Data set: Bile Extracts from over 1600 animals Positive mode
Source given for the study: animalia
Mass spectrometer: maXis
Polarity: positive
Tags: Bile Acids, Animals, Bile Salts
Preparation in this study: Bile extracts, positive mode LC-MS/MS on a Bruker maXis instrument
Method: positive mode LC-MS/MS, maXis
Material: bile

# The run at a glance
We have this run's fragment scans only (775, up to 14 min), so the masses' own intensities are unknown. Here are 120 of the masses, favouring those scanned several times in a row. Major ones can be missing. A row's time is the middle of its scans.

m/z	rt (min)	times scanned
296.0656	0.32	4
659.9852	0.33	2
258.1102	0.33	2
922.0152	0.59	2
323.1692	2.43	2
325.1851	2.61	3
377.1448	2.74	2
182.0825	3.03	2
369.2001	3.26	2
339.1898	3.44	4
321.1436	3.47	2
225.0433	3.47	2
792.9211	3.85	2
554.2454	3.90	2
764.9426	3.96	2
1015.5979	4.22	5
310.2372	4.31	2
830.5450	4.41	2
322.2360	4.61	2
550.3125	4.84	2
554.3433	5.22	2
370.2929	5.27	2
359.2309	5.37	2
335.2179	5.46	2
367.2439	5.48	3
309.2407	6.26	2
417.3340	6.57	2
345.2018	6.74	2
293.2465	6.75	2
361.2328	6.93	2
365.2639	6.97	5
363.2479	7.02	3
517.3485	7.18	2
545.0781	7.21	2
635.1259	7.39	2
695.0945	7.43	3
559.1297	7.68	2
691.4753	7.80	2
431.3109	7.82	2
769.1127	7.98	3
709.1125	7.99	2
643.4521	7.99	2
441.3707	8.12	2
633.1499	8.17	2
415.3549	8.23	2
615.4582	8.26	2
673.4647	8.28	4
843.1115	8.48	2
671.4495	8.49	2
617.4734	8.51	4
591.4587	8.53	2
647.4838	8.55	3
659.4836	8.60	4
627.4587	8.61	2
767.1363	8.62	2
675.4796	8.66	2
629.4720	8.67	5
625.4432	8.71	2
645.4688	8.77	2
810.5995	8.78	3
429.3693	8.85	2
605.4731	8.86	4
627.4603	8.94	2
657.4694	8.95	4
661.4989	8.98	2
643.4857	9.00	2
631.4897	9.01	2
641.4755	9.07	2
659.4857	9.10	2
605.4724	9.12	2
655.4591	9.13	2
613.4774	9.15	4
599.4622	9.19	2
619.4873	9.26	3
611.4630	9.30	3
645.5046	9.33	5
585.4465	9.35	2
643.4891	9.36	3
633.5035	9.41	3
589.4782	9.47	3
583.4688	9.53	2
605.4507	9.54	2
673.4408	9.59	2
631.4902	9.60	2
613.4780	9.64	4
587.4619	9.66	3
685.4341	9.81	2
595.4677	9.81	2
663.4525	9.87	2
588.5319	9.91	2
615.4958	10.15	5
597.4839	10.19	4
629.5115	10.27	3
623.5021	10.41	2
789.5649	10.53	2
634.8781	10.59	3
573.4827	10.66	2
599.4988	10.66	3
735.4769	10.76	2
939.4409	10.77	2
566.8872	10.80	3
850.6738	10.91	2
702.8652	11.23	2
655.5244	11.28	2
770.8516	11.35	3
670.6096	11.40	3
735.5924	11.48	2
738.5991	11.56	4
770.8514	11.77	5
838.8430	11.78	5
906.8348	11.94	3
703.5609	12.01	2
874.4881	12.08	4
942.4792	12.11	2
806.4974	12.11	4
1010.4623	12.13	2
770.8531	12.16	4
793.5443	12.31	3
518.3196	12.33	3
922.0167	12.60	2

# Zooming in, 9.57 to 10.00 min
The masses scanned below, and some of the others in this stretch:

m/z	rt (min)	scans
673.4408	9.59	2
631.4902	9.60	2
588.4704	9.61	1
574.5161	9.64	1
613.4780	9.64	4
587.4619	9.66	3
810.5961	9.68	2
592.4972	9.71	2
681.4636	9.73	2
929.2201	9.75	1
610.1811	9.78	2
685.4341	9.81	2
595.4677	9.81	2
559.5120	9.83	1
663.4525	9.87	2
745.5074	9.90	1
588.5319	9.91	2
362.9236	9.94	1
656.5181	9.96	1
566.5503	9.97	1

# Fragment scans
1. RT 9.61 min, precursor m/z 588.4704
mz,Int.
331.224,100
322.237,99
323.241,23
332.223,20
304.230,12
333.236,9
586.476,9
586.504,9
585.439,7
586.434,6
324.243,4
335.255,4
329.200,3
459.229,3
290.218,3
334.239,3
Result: Tentative composition C35H64NaO5+. The selected precursor is its M+1 isotope peak.

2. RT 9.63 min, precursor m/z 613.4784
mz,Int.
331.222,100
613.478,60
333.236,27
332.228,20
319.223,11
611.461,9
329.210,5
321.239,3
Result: Tentative composition C37H66NaO5+. A better scan would help confirm this.

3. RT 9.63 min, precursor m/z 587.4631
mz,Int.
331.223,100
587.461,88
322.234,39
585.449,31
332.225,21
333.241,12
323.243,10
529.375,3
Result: Ion C35H64NaO5+, likely [M+Na]+ of C35H64O5; structure open.

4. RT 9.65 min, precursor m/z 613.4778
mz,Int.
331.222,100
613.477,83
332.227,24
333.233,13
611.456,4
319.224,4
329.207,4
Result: Tentative composition C37H66NaO5+. A better scan would help confirm this.

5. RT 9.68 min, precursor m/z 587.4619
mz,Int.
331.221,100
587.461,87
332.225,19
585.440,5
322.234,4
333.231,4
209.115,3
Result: Ion C35H64NaO5+, likely [M+Na]+ of C35H64O5; structure open.

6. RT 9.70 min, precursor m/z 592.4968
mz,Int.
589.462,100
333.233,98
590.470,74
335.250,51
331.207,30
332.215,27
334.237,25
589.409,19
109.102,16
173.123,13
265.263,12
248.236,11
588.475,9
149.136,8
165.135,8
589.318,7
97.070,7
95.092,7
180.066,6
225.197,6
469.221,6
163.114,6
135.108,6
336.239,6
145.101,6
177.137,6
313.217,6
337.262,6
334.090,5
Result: Fragments with one fitting formula: 145.101 C11H13+, 109.102 C8H13+. No confident formula. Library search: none.

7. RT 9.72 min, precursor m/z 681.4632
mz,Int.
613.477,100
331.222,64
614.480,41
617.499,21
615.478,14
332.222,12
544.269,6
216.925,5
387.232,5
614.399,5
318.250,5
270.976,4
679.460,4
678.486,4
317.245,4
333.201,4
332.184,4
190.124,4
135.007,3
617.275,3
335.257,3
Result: Tentative composition C42H66O5P+. This ion alone may not settle the call. Much of the strong signal is not assigned to this ion.

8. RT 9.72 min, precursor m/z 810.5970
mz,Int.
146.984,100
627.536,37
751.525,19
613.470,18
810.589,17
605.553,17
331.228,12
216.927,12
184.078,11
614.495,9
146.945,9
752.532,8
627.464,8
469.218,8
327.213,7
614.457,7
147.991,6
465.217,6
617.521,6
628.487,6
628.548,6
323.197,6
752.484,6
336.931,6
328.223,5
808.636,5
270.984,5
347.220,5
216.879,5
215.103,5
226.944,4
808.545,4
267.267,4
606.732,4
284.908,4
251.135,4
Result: Mass differences fit C3H9N to 751.525. Assigned ions: 627.536 C41H71O4+, 146.984 C4H4O4P+. Tentative composition C46H85NO8P+. Likely class: Glycerophospholipids.

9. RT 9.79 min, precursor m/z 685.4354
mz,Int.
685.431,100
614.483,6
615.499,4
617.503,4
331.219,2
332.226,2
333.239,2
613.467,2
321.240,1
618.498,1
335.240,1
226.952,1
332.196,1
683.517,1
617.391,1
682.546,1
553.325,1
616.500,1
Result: Tentative composition C42H63NaO4P+. This ion alone may not settle the call.

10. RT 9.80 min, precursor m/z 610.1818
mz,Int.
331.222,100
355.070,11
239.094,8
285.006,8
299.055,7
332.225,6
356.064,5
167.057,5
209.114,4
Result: Likely siloxane background ion. A better scan would help confirm this.

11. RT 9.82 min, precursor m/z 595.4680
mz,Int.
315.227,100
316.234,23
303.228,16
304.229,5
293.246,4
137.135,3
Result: Fragment formulas: 315.227 C19H32NaO2+, 303.228 C18H32NaO2+. Ion C37H64NaO4+, likely [M+Na]+ of C37H64O4; structure open. Likely class: Fatty Acyls.
Possible structures for C37H64O4 [M+Na]+ (probability): CCCCCC=CCC=CCCCCCCCC(=O)OC(C=CCC=CCCCCCC)CCCCCCC(=O)O: 0.21; CCCCCC=CCC=CCCCCCCCC(=O)OC(C=CC=CCCCCCCCC(=O)OC)CCCCC (in silico): 0.04; octadeca-9,12-dienoyloxymethyl octadeca-9,12-dienoate, CCCCCC=CCC=CCCCCCCCC(=O)OCOC(=O)CCCCCCCC=CCC=CCCCCC: 0.04; not listed: 0.71

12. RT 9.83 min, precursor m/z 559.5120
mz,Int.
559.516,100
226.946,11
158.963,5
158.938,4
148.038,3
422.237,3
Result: Likely inorganic or metal-containing ion. A better scan would help confirm this.

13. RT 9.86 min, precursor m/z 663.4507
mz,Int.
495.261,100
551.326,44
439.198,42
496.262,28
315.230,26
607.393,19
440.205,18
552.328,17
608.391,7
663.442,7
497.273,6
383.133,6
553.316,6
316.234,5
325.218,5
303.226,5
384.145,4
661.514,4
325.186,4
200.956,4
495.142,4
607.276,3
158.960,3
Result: Mass differences fit C4H8 to 607.393. Assigned product ions: 551.326 C34H48O4P+, 495.261 C30H40O4P+. [M+H]+ of C42H63O4P, probably Tris(2,4-di-tert-butylphenyl)phosphate, CC(C)(C)c1ccc(OP(=O)(Oc2ccc(C(C)(C)C)cc2C(C)(C)C)Oc2ccc(C(C)(C)C)cc2C(C)(C)C)c(C(C)(C)C)c1.
Possible structures for C42H63O4P [M+H]+ (probability): Tris(2,4-di-tert-butylphenyl)phosphate, CC(C)(C)c1ccc(OP(=O)(Oc2ccc(C(C)(C)C)cc2C(C)(C)C)Oc2ccc(C(C)(C)C)cc2C(C)(C)C)c(C(C)(C)C)c1: 0.81; not listed: 0.19

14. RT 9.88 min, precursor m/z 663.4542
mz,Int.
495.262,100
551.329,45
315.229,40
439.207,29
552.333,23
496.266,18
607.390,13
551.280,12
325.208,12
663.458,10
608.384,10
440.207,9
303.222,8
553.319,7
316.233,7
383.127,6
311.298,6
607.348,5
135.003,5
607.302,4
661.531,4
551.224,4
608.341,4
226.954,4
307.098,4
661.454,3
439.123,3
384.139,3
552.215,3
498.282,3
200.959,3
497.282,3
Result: Mass differences fit C4H8 to 607.390. Fragment formulas: 607.390 C38H56O4P+, 551.329 C34H48O4P+, 495.262 C30H40O4P+. Ion C42H64O4P+, likely [M+H]+ of C42H63O4P; structure open. Likely class: Organic phosphoric acids and derivatives.
Possible structures for C42H63O4P [M+H]+ (probability): Tris(2,4-di-tert-butylphenyl)phosphate, CC(C)(C)c1ccc(OP(=O)(Oc2ccc(C(C)(C)C)cc2C(C)(C)C)Oc2ccc(C(C)(C)C)cc2C(C)(C)C)c(C(C)(C)C)c1: 0.45; tris(2,6-ditert-butylphenyl) phosphate, CC(C)(C)c1cccc(C(C)(C)C)c1OP(=O)(Oc1c(C(C)(C)C)cccc1C(C)(C)C)Oc1c(C(C)(C)C)cccc1C(C)(C)C: 0.05; tris(2,3-ditert-butylphenyl) phosphate, CC(C)(C)c1cccc(OP(=O)(Oc2cccc(C(C)(C)C)c2C(C)(C)C)Oc2cccc(C(C)(C)C)c2C(C)(C)C)c1C(C)(C)C: 0.04; tris(2,5-ditert-butylphenyl) phosphate, CC(C)(C)c1ccc(C(C)(C)C)c(OP(=O)(Oc2cc(C(C)(C)C)ccc2C(C)(C)C)Oc2cc(C(C)(C)C)ccc2C(C)(C)C)c1: 0.04; not listed: 0.42

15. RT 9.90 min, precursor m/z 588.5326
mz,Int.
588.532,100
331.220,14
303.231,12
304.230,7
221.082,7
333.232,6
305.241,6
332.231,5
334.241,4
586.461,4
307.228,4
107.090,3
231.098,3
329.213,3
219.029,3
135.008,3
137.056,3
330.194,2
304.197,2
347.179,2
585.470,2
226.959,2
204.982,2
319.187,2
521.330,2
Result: Tentative composition C38H70NO3+. A better scan would help confirm this.

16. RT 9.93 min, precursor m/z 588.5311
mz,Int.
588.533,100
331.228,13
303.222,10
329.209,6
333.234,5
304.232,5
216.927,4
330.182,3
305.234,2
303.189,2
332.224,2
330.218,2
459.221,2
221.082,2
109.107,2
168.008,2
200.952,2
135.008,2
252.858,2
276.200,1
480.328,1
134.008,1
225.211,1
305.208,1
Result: Tentative composition C38H70NO3+. A better scan would help confirm this.

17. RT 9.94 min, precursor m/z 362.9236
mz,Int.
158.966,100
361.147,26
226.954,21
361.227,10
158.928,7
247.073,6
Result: Likely salt cluster ion.

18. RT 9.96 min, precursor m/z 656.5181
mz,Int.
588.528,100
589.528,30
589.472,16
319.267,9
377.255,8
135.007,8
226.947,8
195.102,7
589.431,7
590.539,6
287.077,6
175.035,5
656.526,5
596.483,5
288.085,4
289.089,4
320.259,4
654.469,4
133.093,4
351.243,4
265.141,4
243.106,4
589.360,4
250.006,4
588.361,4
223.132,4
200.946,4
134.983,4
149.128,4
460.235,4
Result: Likely inorganic or metal-containing ion. A better scan would help confirm this.

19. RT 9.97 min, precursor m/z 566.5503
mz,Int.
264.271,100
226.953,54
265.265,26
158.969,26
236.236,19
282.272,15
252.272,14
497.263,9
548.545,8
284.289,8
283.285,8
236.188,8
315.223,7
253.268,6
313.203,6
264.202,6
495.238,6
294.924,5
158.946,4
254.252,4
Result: Fragment formulas: 264.271 C18H34N+, 236.236 C16H30N+. Likely the lipid Cer 36:1;O2 (C36H71NO3, [M+H]+). Much of the strong signal is not assigned to this ion.

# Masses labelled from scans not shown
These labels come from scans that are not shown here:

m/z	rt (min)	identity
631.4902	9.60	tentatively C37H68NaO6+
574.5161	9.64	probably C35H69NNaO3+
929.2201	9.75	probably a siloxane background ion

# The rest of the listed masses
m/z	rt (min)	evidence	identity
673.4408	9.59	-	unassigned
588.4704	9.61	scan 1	perhaps an isotope peak of C35H64NaO5+
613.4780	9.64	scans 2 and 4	tentatively C37H66NaO5+
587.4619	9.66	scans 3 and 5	probably C35H64O5 [M+Na]+
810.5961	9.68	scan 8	tentatively C46H85NO8P+
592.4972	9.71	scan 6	unassigned
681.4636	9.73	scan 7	tentatively C42H66O5P+ (the spectrum may be mixed)
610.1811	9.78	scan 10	probably a siloxane background ion
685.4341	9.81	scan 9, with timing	probably [M+Na]+ of the molecule that gives 663.4525 (likely Tris(2,4-di-tert-butylphenyl)phosphate), usually a lab contaminant
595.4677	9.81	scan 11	probably C37H64O4 [M+Na]+
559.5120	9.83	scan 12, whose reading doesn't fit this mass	unassigned
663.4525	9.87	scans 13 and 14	likely Tris(2,4-di-tert-butylphenyl)phosphate, C42H63O4P [M+H]+, usually a lab contaminant
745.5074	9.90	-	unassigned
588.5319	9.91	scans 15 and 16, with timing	tentatively C38H70NO3+, though it may just be [M+Na]+ of the molecule that gives 566.5503 (likely Cer 36:1;O2)
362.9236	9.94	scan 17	probably a salt cluster ion
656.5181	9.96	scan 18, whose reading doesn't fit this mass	unassigned
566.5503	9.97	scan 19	likely Cer 36:1;O2, C36H71NO3 [M+H]+ (the spectrum may be mixed)

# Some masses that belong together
- At 9.87 min, 2 masses probably come from one molecule, likely Tris(2,4-di-tert-butylphenyl)phosphate (C42H63O4P), usually a lab contaminant: 663.4525 [M+H]+ and 685.4341 [M+Na]+.